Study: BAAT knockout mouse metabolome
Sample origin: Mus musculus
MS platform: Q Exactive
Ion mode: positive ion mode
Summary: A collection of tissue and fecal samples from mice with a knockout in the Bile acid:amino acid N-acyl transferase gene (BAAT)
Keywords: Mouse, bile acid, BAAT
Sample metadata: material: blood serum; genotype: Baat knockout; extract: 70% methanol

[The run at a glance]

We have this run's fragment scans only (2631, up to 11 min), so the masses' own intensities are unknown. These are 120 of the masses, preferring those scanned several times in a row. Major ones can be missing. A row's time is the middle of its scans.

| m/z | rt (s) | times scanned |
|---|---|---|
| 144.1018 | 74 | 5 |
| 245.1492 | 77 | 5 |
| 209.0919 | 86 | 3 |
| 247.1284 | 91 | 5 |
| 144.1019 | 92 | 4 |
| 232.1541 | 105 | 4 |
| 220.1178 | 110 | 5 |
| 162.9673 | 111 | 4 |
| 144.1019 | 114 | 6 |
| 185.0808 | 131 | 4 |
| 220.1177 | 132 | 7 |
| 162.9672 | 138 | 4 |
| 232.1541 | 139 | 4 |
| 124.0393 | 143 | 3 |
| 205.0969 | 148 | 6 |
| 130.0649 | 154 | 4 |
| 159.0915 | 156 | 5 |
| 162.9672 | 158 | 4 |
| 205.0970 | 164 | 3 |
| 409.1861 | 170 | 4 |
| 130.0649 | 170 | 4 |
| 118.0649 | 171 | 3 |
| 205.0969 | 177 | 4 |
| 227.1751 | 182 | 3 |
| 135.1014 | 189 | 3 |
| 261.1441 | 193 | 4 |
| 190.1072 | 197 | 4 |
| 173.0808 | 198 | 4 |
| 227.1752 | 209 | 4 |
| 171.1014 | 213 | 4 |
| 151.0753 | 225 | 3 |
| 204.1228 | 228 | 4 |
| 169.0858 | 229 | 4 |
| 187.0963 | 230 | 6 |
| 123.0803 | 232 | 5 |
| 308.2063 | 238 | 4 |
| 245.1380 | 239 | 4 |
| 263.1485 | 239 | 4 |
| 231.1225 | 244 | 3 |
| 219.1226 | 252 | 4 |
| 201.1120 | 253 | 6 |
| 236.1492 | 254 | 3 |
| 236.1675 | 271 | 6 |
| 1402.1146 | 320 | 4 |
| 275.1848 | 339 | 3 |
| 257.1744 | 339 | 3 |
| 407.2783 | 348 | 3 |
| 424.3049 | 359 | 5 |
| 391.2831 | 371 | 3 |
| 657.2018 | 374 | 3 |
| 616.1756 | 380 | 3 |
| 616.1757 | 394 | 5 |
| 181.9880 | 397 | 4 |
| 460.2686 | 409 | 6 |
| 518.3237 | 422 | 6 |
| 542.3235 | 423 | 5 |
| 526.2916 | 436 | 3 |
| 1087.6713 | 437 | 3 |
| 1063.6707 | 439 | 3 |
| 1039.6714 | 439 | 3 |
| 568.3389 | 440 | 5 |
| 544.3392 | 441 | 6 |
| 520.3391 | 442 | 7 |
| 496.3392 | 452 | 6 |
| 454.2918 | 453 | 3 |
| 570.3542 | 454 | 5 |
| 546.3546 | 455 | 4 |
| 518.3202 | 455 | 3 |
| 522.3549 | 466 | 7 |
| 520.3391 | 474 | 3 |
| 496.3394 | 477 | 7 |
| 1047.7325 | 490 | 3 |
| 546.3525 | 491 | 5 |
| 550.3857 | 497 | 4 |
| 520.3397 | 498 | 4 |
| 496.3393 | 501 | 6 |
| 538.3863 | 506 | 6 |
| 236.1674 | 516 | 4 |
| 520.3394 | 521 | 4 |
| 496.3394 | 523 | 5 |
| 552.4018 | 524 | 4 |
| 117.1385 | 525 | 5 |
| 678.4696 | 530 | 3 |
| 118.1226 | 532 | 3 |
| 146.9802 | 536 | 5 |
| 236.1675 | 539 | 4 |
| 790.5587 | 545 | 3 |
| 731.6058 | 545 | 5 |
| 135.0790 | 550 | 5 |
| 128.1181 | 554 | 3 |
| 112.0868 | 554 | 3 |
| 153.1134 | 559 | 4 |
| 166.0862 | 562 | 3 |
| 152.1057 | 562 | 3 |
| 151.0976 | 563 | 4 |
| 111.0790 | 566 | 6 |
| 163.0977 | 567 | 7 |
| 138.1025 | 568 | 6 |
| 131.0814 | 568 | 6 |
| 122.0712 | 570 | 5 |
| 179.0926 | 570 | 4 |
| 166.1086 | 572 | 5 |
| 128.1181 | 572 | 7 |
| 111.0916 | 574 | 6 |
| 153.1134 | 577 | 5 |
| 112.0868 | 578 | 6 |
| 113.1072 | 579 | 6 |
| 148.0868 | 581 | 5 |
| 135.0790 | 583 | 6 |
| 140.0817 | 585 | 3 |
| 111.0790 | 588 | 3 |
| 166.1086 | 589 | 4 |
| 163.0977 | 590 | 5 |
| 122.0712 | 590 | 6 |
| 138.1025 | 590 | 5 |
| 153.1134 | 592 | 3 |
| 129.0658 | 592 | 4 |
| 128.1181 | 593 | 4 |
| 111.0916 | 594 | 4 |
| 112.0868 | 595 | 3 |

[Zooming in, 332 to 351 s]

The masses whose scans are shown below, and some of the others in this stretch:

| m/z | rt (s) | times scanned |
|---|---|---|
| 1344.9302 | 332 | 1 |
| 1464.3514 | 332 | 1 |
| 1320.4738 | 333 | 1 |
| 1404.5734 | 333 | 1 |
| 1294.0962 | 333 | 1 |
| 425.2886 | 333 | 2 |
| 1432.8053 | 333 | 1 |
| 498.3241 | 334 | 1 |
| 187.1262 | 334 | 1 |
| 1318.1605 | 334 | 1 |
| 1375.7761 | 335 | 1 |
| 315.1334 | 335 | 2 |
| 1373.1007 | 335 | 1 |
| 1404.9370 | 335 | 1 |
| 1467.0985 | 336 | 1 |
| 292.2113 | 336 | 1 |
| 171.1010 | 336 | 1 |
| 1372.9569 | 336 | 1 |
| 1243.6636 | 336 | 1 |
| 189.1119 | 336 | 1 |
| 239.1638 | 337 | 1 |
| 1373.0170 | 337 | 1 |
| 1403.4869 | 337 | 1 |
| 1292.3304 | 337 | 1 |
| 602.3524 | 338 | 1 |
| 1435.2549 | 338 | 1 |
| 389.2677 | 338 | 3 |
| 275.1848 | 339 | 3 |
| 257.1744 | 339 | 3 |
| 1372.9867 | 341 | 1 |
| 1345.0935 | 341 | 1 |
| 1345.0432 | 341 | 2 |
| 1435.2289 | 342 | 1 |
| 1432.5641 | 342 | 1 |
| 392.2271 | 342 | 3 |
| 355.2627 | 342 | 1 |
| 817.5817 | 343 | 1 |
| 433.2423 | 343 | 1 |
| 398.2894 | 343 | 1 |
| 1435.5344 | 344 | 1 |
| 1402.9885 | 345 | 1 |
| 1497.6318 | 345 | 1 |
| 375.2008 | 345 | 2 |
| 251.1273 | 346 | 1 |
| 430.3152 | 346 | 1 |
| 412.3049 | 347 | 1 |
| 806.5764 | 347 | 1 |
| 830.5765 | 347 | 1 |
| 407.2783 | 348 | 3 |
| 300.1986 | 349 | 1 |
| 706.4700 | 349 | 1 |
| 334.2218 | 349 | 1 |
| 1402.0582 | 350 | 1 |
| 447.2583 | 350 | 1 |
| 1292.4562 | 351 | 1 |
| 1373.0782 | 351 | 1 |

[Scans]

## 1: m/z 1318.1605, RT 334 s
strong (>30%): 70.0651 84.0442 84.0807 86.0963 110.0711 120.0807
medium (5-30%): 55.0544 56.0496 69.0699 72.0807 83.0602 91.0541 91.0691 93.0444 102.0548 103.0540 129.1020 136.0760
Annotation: Fragments with one fitting formula: 136.0760 C8H10NO+, 129.1020 C6H13N2O+, 120.0807 C8H10N+, 110.0711 C5H8N3+, 103.0540 C8H7+, 102.0548 C4H8NO2+, 93.0444 C5H5N2+, 91.0541 C7H7+, 86.0963 C5H12N+, 84.0807 C5H10N+, 84.0442 C4H6NO+, 83.0602 C4H7N2+, 72.0807 C4H10N+, 70.0651 C4H8N+, 69.0699 C5H9+, 56.0496 C3H6N+, 55.0544 C4H7+. Possible markers: 136.0760 (tyrosine immonium), 120.0807 (phenylalanine immonium), 110.0711 (histidine immonium).

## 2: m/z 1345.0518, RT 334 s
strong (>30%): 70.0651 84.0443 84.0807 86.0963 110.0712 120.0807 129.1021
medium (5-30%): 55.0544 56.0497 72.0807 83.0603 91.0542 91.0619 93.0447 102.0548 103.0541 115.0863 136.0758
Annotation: Fragments with one fitting formula: 136.0758 C8H10NO+, 129.1021 C6H13N2O+, 120.0807 C8H10N+, 115.0863 C5H11N2O+, 110.0712 C5H8N3+, 103.0541 C8H7+, 102.0548 C4H8NO2+, 93.0447 C5H5N2+, 91.0542 C7H7+, 86.0963 C5H12N+, 84.0807 C5H10N+, 84.0443 C4H6NO+, 83.0603 C4H7N2+, 72.0807 C4H10N+, 70.0651 C4H8N+, 56.0497 C3H6N+, 55.0544 C4H7+. Possible markers: 136.0758 (tyrosine immonium), 120.0807 (phenylalanine immonium), 110.0712 (histidine immonium).

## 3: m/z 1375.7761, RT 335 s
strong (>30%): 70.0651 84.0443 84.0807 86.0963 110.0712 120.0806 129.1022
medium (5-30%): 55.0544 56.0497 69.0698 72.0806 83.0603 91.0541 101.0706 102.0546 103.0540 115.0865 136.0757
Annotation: Fragments with one fitting formula: 136.0757 C8H10NO+, 129.1022 C6H13N2O+, 120.0806 C8H10N+, 115.0865 C5H11N2O+, 110.0712 C5H8N3+, 103.0540 C8H7+, 102.0546 C4H8NO2+, 101.0706 C4H9N2O+, 91.0541 C7H7+, 86.0963 C5H12N+, 84.0807 C5H10N+, 84.0443 C4H6NO+, 83.0603 C4H7N2+, 72.0806 C4H10N+, 70.0651 C4H8N+, 69.0698 C5H9+, 56.0497 C3H6N+, 55.0544 C4H7+. Possible markers: 136.0757 (tyrosine immonium), 120.0806 (phenylalanine immonium), 110.0712 (histidine immonium).

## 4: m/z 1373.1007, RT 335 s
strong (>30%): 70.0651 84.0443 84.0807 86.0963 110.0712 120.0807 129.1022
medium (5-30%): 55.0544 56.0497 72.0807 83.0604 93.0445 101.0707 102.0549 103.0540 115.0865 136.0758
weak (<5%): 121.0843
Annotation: Fragments with one fitting formula: 136.0758 C8H10NO+, 129.1022 C6H13N2O+, 120.0807 C8H10N+, 115.0865 C5H11N2O+, 110.0712 C5H8N3+, 103.0540 C8H7+, 102.0549 C4H8NO2+, 101.0707 C4H9N2O+, 93.0445 C5H5N2+, 86.0963 C5H12N+, 84.0807 C5H10N+, 84.0443 C4H6NO+, 83.0604 C4H7N2+, 72.0807 C4H10N+, 70.0651 C4H8N+, 56.0497 C3H6N+, 55.0544 C4H7+. Possible markers: 136.0758 (tyrosine immonium), 120.0807 (phenylalanine immonium), 110.0712 (histidine immonium).

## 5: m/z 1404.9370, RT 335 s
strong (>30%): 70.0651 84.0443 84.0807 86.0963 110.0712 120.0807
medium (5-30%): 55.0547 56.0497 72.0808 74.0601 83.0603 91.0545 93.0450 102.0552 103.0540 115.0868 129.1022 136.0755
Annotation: Fragments with one fitting formula: 136.0755 C8H10NO+, 129.1022 C6H13N2O+, 120.0807 C8H10N+, 115.0868 C5H11N2O+, 110.0712 C5H8N3+, 103.0540 C8H7+, 102.0552 C4H8NO2+, 93.0450 C5H5N2+, 91.0545 C7H7+, 86.0963 C5H12N+, 84.0807 C5H10N+, 84.0443 C4H6NO+, 83.0603 C4H7N2+, 74.0601 C3H8NO+, 72.0808 C4H10N+, 70.0651 C4H8N+, 56.0497 C3H6N+, 55.0547 C4H7+. Possible markers: 136.0755 (tyrosine immonium), 120.0807 (phenylalanine immonium), 110.0712 (histidine immonium).

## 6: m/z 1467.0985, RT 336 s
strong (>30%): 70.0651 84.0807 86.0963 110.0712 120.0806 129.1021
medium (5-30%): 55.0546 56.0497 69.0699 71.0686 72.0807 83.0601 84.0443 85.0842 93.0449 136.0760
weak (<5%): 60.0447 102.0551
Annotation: Fragments with one fitting formula: 136.0760 C8H10NO+, 129.1021 C6H13N2O+, 120.0806 C8H10N+, 110.0712 C5H8N3+, 93.0449 C5H5N2+, 86.0963 C5H12N+, 84.0807 C5H10N+, 84.0443 C4H6NO+, 83.0601 C4H7N2+, 72.0807 C4H10N+, 70.0651 C4H8N+, 69.0699 C5H9+, 56.0497 C3H6N+, 55.0546 C4H7+. Possible markers: 120.0806 (phenylalanine immonium), 110.0712 (histidine immonium), 86.0963 (leucine or isoleucine immonium).

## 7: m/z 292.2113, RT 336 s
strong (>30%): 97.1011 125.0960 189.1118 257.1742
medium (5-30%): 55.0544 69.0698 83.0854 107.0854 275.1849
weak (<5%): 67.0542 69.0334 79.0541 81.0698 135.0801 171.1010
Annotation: [M+NH4]+ of C14H26O5; best candidate, uncertain: neopentyl glycol azelate, CC(C)(CO)COC(=O)CCCCCCCC(=O)O. (p = 0.53). Class: Hydroxy acids and derivatives.
Possible structures for C14H26O5 [M+NH4]+ (probability):
- neopentyl glycol azelate, CC(C)(CO)COC(=O)CCCCCCCC(=O)O, p=0.53
- 9-(5-hydroxypentoxy)-9-oxononanoic acid, O=C(O)CCCCCCCC(=O)OCCCCCO, p=0.04
- not listed, p=0.43
Assigned peaks:
- 275.1849 C14H27O5+ (NH3 lost)
- 257.1742 C14H25O4+ (H2O + NH3 lost)
- 189.1118 C9H17O4+
- 125.0960 C8H13O+
- 107.0854 C8H11+
- 97.1011 C7H13+
- 83.0854 C6H11+
- 81.0698 C6H9+
- 79.0541 C6H7+
- 69.0698 C5H9+
- 67.0542 C5H7+
- 55.0544 C4H7+

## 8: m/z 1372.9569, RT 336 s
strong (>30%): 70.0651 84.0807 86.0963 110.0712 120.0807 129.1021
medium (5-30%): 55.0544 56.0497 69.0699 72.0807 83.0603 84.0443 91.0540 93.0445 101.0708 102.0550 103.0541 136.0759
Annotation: Fragments with one fitting formula: 136.0759 C8H10NO+, 129.1021 C6H13N2O+, 120.0807 C8H10N+, 110.0712 C5H8N3+, 103.0541 C8H7+, 102.0550 C4H8NO2+, 101.0708 C4H9N2O+, 93.0445 C5H5N2+, 91.0540 C7H7+, 86.0963 C5H12N+, 84.0807 C5H10N+, 84.0443 C4H6NO+, 83.0603 C4H7N2+, 72.0807 C4H10N+, 70.0651 C4H8N+, 69.0699 C5H9+, 56.0497 C3H6N+, 55.0544 C4H7+. Possible markers: 136.0759 (tyrosine immonium), 120.0807 (phenylalanine immonium), 110.0712 (histidine immonium).

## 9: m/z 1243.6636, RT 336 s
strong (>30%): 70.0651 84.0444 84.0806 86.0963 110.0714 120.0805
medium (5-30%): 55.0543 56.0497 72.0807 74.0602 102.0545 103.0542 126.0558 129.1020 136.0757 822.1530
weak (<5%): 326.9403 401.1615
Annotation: Likely formula C33H46N4O7 ([2M+Na]+, ion C66H92N8NaO14+). (p = 0.78). Class: Tetrapyrroles and derivatives. Another ion of the same compound would help confirm this.
Assigned peaks:
- 136.0757 C8H10NO+
- 129.1020 C6H13N2O+
- 120.0805 C8H10N+
- 110.0714 C5H8N3+
- 103.0542 C8H7+
- 102.0545 C4H8NO2+
- 86.0963 C5H12N+
- 84.0806 C5H10N+
- 84.0444 C4H6NO+
- 74.0602 C3H8NO+
- 72.0807 C4H10N+
- 70.0651 C4H8N+
- 56.0497 C3H6N+
- 55.0543 C4H7+

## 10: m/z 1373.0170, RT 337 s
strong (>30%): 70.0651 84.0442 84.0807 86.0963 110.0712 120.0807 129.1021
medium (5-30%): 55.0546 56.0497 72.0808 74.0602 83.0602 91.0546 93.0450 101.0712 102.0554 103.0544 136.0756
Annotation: Fragments with one fitting formula: 136.0756 C8H10NO+, 129.1021 C6H13N2O+, 120.0807 C8H10N+, 110.0712 C5H8N3+, 103.0544 C8H7+, 102.0554 C4H8NO2+, 101.0712 C4H9N2O+, 93.0450 C5H5N2+, 91.0546 C7H7+, 86.0963 C5H12N+, 84.0807 C5H10N+, 84.0442 C4H6NO+, 83.0602 C4H7N2+, 74.0602 C3H8NO+, 72.0808 C4H10N+, 70.0651 C4H8N+, 56.0497 C3H6N+, 55.0546 C4H7+. Possible markers: 136.0756 (tyrosine immonium), 120.0807 (phenylalanine immonium), 110.0712 (histidine immonium).

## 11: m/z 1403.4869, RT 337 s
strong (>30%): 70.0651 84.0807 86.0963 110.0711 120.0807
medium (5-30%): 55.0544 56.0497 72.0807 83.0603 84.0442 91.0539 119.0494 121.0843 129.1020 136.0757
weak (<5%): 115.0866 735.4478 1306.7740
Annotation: Fragments with one fitting formula: 136.0757 C8H10NO+, 129.1020 C6H13N2O+, 120.0807 C8H10N+, 110.0711 C5H8N3+, 91.0539 C7H7+, 86.0963 C5H12N+, 84.0807 C5H10N+, 84.0442 C4H6NO+, 83.0603 C4H7N2+, 72.0807 C4H10N+, 70.0651 C4H8N+, 56.0497 C3H6N+, 55.0544 C4H7+. Possible markers: 136.0757 (tyrosine immonium), 120.0807 (phenylalanine immonium), 110.0711 (histidine immonium).

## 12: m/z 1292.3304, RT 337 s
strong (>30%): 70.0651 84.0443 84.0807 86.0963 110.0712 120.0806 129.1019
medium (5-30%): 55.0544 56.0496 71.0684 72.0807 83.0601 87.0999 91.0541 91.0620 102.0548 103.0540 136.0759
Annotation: Fragments with one fitting formula: 136.0759 C8H10NO+, 129.1019 C6H13N2O+, 120.0806 C8H10N+, 110.0712 C5H8N3+, 103.0540 C8H7+, 102.0548 C4H8NO2+, 91.0541 C7H7+, 86.0963 C5H12N+, 84.0807 C5H10N+, 84.0443 C4H6NO+, 83.0601 C4H7N2+, 72.0807 C4H10N+, 70.0651 C4H8N+, 56.0496 C3H6N+, 55.0544 C4H7+. Possible markers: 120.0806 (phenylalanine immonium), 110.0712 (histidine immonium), 86.0963 (leucine or isoleucine immonium).

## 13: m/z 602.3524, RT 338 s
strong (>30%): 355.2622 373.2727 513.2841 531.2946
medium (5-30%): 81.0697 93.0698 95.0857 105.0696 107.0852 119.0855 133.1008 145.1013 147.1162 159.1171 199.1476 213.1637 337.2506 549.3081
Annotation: Ion formula C30H52NO11+; adduct and structure open. (p = 0.99).
Assigned peaks:
- 531.2946 C30H43O8+
- 513.2841 C30H41O7+
- 373.2727 C24H37O3+
- 213.1637 C16H21+
- 199.1476 C15H19+
- 159.1171 C12H15+
- 147.1162 C11H15+
- 145.1013 C11H13+
- 133.1008 C10H13+
- 119.0855 C9H11+
- 107.0852 C8H11+
- 105.0696 C8H9+
- 95.0857 C7H11+
- 93.0698 C7H9+
- 81.0697 C6H9+

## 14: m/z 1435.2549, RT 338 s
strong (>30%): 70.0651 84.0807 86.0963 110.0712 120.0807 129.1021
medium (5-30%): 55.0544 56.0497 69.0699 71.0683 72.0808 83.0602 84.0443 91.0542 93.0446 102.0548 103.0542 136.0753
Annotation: Fragments with one fitting formula: 136.0753 C8H10NO+, 129.1021 C6H13N2O+, 120.0807 C8H10N+, 110.0712 C5H8N3+, 103.0542 C8H7+, 102.0548 C4H8NO2+, 93.0446 C5H5N2+, 91.0542 C7H7+, 86.0963 C5H12N+, 84.0807 C5H10N+, 84.0443 C4H6NO+, 83.0602 C4H7N2+, 72.0808 C4H10N+, 70.0651 C4H8N+, 69.0699 C5H9+, 56.0497 C3H6N+, 55.0544 C4H7+. Possible markers: 120.0807 (phenylalanine immonium), 110.0712 (histidine immonium), 86.0963 (leucine or isoleucine immonium).

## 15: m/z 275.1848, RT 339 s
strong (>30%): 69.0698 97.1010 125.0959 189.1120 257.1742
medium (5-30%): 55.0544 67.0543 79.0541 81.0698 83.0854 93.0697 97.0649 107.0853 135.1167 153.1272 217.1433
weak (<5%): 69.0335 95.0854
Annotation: Appears at about the same time as scan 7, and the two masses fit one molecule, C14H26O5, as [M+NH4]+ there and [M+H]+ here. That would make the ion C14H27O5+.
Assigned peaks:
- 257.1742 C14H25O4+ (H2O lost)
- 217.1433 C11H21O4+ (C3H6O lost)
- 189.1120 C9H17O4+ (C5H10O lost)
- 153.1272 C10H17O+
- 135.1167 C10H15+
- 125.0959 C8H13O+
- 107.0853 C8H11+
- 97.1010 C7H13+
- 97.0649 C6H9O+
- 95.0854 C7H11+
- 93.0697 C7H9+
- 83.0854 C6H11+
- 81.0698 C6H9+
- 79.0541 C6H7+
- 69.0698 C5H9+
- 69.0335 C4H5O+
- 67.0543 C5H7+
- 55.0544 C4H7+

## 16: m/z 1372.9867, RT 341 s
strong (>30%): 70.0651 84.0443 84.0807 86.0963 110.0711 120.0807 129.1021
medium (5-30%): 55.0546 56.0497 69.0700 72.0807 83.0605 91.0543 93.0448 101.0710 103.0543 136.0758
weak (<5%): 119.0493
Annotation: Fragments with one fitting formula: 136.0758 C8H10NO+, 129.1021 C6H13N2O+, 120.0807 C8H10N+, 110.0711 C5H8N3+, 103.0543 C8H7+, 101.0710 C4H9N2O+, 93.0448 C5H5N2+, 91.0543 C7H7+, 86.0963 C5H12N+, 84.0807 C5H10N+, 84.0443 C4H6NO+, 83.0605 C4H7N2+, 72.0807 C4H10N+, 70.0651 C4H8N+, 69.0700 C5H9+, 56.0497 C3H6N+, 55.0546 C4H7+. Possible markers: 136.0758 (tyrosine immonium), 120.0807 (phenylalanine immonium), 110.0711 (histidine immonium).

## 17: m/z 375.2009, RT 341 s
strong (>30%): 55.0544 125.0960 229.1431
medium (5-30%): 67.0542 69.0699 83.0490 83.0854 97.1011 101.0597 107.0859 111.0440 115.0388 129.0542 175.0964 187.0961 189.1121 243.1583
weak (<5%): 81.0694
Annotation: Likely formula C18H30O8 ([M+H]+, ion C18H31O8+). (p = 0.89).
Possible structures for C18H30O8 [M+H]+ (probability):
- O=C(O)CCCCCCCC(=O)OCCCOC(=O)CCCCC(=O)O (in silico), p=0.19
- 6-[6-(5-carboxypentanoyloxy)hexoxy]-6-oxohexanoic acid, O=C(O)CCCCC(=O)OCCCCCCOC(=O)CCCCC(=O)O, p=0.03
- not listed, p=0.78
Assigned peaks:
- 243.1583 C13H23O4+
- 229.1431 C12H21O4+
- 189.1121 C9H17O4+
- 187.0961 C9H15O4+
- 175.0964 C8H15O4+
- 129.0542 C6H9O3+
- 125.0960 C8H13O+
- 115.0388 C5H7O3+
- 111.0440 C6H7O2+
- 107.0859 C8H11+
- 101.0597 C5H9O2+
- 97.1011 C7H13+
- 83.0854 C6H11+
- 83.0490 C5H7O+
- 81.0694 C6H9+
- 69.0699 C5H9+
- 67.0542 C5H7+
- 55.0544 C4H7+

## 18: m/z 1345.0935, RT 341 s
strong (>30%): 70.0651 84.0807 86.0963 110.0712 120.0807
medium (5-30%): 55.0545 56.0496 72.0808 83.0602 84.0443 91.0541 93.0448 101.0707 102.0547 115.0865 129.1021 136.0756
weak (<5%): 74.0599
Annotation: Fragments with one fitting formula: 136.0756 C8H10NO+, 129.1021 C6H13N2O+, 120.0807 C8H10N+, 115.0865 C5H11N2O+, 110.0712 C5H8N3+, 102.0547 C4H8NO2+, 101.0707 C4H9N2O+, 93.0448 C5H5N2+, 91.0541 C7H7+, 86.0963 C5H12N+, 84.0807 C5H10N+, 84.0443 C4H6NO+, 83.0602 C4H7N2+, 72.0808 C4H10N+, 70.0651 C4H8N+, 56.0496 C3H6N+, 55.0545 C4H7+. Possible markers: 136.0756 (tyrosine immonium), 120.0807 (phenylalanine immonium), 110.0712 (histidine immonium).

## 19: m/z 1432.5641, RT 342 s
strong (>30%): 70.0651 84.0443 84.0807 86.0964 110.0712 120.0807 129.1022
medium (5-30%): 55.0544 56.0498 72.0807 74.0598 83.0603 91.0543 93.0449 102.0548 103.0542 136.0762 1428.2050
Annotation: Fragments with one fitting formula: 129.1022 C6H13N2O+, 120.0807 C8H10N+, 110.0712 C5H8N3+, 103.0542 C8H7+, 102.0548 C4H8NO2+, 93.0449 C5H5N2+, 91.0543 C7H7+, 86.0964 C5H12N+, 84.0807 C5H10N+, 84.0443 C4H6NO+, 83.0603 C4H7N2+, 74.0598 C3H8NO+, 72.0807 C4H10N+, 70.0651 C4H8N+, 56.0498 C3H6N+, 55.0544 C4H7+. Possible markers: 120.0807 (phenylalanine immonium), 110.0712 (histidine immonium), 86.0964 (leucine or isoleucine immonium).

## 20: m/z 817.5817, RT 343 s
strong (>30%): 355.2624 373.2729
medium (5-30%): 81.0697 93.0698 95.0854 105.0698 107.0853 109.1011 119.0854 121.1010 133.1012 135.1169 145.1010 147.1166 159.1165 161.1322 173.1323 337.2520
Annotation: Ion formula C48H81O10+; adduct and structure open. (p = 1.00). Class: Steroids and steroid derivatives.
Assigned peaks:
- 373.2729 C24H37O3+
- 355.2624 C24H35O2+
- 337.2520 C24H33O+
- 173.1323 C13H17+
- 161.1322 C12H17+
- 159.1165 C12H15+
- 147.1166 C11H15+
- 145.1010 C11H13+
- 135.1169 C10H15+
- 133.1012 C10H13+
- 121.1010 C9H13+
- 119.0854 C9H11+
- 109.1011 C8H13+
- 107.0853 C8H11+
- 105.0698 C8H9+
- 95.0854 C7H11+
- 93.0698 C7H9+
- 81.0697 C6H9+

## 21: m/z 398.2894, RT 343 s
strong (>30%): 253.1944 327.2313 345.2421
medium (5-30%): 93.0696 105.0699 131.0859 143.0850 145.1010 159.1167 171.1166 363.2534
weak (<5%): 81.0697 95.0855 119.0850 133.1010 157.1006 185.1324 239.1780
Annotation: Likely formula C22H36O5 ([M+NH4]+, ion C22H40NO5+). (p = 0.97). Class: Steroids and steroid derivatives.
Possible structures for C22H36O5 [M+NH4]+ (probability):
- Bisnorcholic acid, CC(C(=O)O)C1CCC2C3C(O)CC4CC(O)CCC4(C)C3CC(O)C12C, p=0.40
- Dinoravicholic acid, CC(C(=O)O)C1C(O)CC2C3C(O)CC4CC(O)CCC4(C)C3CCC21C, p=0.08
- Dinorhyocholic acid, CC(C(=O)O)C1CCC2C3C(O)C(O)C4CC(O)CCC4(C)C3CCC12C, p=0.05
- not listed, p=0.47
Assigned peaks:
- 363.2534 C22H35O4+ (H2O + NH3 lost)
- 345.2421 C22H33O3+ (2 H2O + NH3 lost)
- 327.2313 C22H31O2+
- 253.1944 C19H25+
- 185.1324 C14H17+
- 171.1166 C13H15+
- 159.1167 C12H15+
- 157.1006 C12H13+
- 145.1010 C11H13+
- 143.0850 C11H11+
- 133.1010 C10H13+
- 131.0859 C10H11+
- 119.0850 C9H11+
- 105.0699 C8H9+
- 93.0696 C7H9+
- 81.0697 C6H9+

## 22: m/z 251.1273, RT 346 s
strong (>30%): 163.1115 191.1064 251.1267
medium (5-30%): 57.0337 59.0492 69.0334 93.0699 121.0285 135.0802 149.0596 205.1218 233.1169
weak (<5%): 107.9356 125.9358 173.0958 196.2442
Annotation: Likely formula C14H18O4 ([M+H]+, ion C14H19O4+). (p = 0.91).
Assigned peaks:
- 251.1267 C14H19O4+ (precursor)
- 233.1169 C14H17O3+ (H2O lost)
- 205.1218 C13H17O2+ (CH2O2 lost)
- 191.1064 C12H15O2+ (C2H4O2 lost)
- 173.0958 C12H13O+ (C2H6O3 lost)
- 163.1115 C11H15O+ (C3H4O3 lost)
- 149.0596 C9H9O2+
- 135.0802 C9H11O+
- 121.0285 C7H5O2+
- 93.0699 C7H9+
- 69.0334 C4H5O+
- 59.0492 C3H7O+
- 57.0337 C3H5O+

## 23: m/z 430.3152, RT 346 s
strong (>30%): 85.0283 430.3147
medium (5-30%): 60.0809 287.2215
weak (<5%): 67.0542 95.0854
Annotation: Lipid: CAR 16:1;O2 (C23H43NO6, [M+H]+).
Assigned peaks:
- 430.3147 C23H44NO6+ (precursor)
- 287.2215 C16H31O4+
- 95.0854 C7H11+
- 85.0283 C4H5O2+
- 60.0809 C3H10N+

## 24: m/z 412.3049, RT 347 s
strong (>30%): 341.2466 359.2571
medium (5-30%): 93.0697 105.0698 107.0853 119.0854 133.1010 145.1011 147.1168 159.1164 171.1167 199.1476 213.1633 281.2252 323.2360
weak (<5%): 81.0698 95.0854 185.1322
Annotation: Ion formula C23H42NO5+; adduct and structure open. (p = 1.00). Class: Steroids and steroid derivatives.
Assigned peaks:
- 359.2571 C23H35O3+ (2 H2O + NH3 lost)
- 341.2466 C23H33O2+
- 323.2360 C23H31O+
- 281.2252 C21H29+
- 213.1633 C16H21+
- 199.1476 C15H19+
- 185.1322 C14H17+
- 171.1167 C13H15+
- 159.1164 C12H15+
- 147.1168 C11H15+
- 145.1011 C11H13+
- 133.1010 C10H13+
- 119.0854 C9H11+
- 107.0853 C8H11+
- 105.0698 C8H9+
- 95.0854 C7H11+
- 93.0697 C7H9+
- 81.0698 C6H9+

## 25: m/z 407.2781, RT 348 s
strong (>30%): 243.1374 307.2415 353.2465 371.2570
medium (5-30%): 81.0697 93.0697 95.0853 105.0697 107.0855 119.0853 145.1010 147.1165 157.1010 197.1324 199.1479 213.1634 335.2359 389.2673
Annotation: 3-alpha-7-beta-12-keto, C24H38O5, [M+H]+, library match (level 2). SMILES C(=O)(O)CCC(C)C1CCC2C3C(O)CC4CC(O)CCC4(C)C3CC(=O)C12C. Compound class: Steroids and steroid derivatives.
Assigned peaks:
- 389.2673 C24H37O4+ (H2O lost)
- 371.2570 C24H35O3+ (2 H2O lost)
- 353.2465 C24H33O2+ (3 H2O lost)
- 335.2359 C24H31O+
- 307.2415 C23H31+
- 213.1634 C16H21+
- 199.1479 C15H19+
- 197.1324 C15H17+
- 157.1010 C12H13+
- 147.1165 C11H15+
- 145.1010 C11H13+
- 119.0853 C9H11+
- 107.0855 C8H11+
- 105.0697 C8H9+
- 95.0853 C7H11+
- 93.0697 C7H9+
- 81.0697 C6H9+

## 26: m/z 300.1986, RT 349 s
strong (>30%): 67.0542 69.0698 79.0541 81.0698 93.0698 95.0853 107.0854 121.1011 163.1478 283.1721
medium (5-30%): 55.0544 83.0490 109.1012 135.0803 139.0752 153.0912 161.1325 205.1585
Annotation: Ion formula C16H30NO2S+; adduct and structure open. (p = 0.93).
Assigned peaks:
- 283.1721 C16H27O2S+ (NH3 lost)
- 205.1585 C14H21O+
- 163.1478 C12H19+
- 161.1325 C12H17+
- 153.0912 C9H13O2+
- 139.0752 C8H11O2+
- 135.0803 C9H11O+
- 121.1011 C9H13+
- 109.1012 C8H13+
- 107.0854 C8H11+
- 95.0853 C7H11+
- 93.0698 C7H9+
- 83.0490 C5H7O+
- 81.0698 C6H9+
- 79.0541 C6H7+
- 69.0698 C5H9+
- 67.0542 C5H7+
- 55.0544 C4H7+

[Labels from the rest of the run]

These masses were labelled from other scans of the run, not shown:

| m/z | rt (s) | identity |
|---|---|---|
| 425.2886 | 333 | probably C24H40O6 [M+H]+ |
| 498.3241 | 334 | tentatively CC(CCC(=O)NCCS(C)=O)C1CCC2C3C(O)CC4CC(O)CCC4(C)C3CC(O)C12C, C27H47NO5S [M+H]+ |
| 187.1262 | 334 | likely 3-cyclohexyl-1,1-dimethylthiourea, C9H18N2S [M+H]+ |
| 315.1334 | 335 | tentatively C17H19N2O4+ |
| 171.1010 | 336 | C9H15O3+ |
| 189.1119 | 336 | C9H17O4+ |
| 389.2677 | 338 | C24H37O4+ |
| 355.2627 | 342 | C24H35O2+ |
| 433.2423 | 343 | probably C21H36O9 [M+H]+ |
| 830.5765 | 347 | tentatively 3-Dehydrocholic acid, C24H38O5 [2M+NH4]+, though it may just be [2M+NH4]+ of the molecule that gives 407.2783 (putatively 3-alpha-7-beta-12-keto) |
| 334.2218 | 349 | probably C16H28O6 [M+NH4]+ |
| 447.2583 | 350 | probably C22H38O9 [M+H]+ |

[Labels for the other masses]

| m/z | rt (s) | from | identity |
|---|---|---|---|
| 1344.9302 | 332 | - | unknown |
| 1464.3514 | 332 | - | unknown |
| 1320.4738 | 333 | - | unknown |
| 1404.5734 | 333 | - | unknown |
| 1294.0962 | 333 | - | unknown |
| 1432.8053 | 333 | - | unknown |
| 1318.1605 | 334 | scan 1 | unknown |
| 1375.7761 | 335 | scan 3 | unknown |
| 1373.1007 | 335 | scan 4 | unknown |
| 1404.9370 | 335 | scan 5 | unknown |
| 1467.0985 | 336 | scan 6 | unknown |
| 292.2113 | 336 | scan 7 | tentatively neopentyl glycol azelate, C14H26O5 [M+NH4]+, usually a lab contaminant |
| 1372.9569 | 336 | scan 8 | unknown |
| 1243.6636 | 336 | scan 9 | probably C33H46N4O7 [2M+Na]+ |
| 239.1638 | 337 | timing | probably [M+H-2H2O]+ of the molecule that gives 292.2113 (tentatively neopentyl glycol azelate), usually a lab contaminant |
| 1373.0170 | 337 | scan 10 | unknown |
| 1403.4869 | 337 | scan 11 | unknown |
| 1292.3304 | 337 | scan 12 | unknown |
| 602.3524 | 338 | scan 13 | C30H52NO11+ |
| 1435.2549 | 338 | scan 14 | unknown |
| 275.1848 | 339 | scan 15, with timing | probably [M+H]+ of the molecule that gives 292.2113 (tentatively neopentyl glycol azelate), usually a lab contaminant |
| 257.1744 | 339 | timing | probably [M+H-H2O]+ of the molecule that gives 292.2113 (tentatively neopentyl glycol azelate), usually a lab contaminant |
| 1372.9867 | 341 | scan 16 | unknown |
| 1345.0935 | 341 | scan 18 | unknown |
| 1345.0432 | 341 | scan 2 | unknown |
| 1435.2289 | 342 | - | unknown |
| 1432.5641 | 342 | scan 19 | unknown |
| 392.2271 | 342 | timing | probably [M+NH4]+ of the molecule that gives 375.2008 (C18H30O8) |
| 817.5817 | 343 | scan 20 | C48H81O10+ |
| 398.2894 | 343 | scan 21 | probably C22H36O5 [M+NH4]+ |
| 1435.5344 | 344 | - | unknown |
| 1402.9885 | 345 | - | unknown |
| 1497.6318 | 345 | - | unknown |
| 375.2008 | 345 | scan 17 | probably C18H30O8 [M+H]+ |
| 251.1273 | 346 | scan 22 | probably C14H18O4 [M+H]+ |
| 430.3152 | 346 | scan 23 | CAR 16:1;O2, C23H43NO6 [M+H]+ |
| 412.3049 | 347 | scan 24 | C23H42NO5+ |
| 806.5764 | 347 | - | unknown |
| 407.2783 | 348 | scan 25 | putatively 3-alpha-7-beta-12-keto, C24H38O5 [M+H]+ |
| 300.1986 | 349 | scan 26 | C16H30NO2S+ |
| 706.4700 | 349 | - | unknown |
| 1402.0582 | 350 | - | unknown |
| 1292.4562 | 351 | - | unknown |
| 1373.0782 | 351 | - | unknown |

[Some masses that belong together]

- At 336 s, 4 masses probably come from one molecule, tentatively neopentyl glycol azelate (C14H26O5), usually a lab contaminant: 292.2113 [M+NH4]+, 275.1848 [M+H]+, 257.1744 [M+H-H2O]+ and 239.1638 [M+H-2H2O]+.
- At 345 s, 2 masses probably come from one molecule, C18H30O8: 375.2008 [M+H]+ and 392.2271 [M+NH4]+.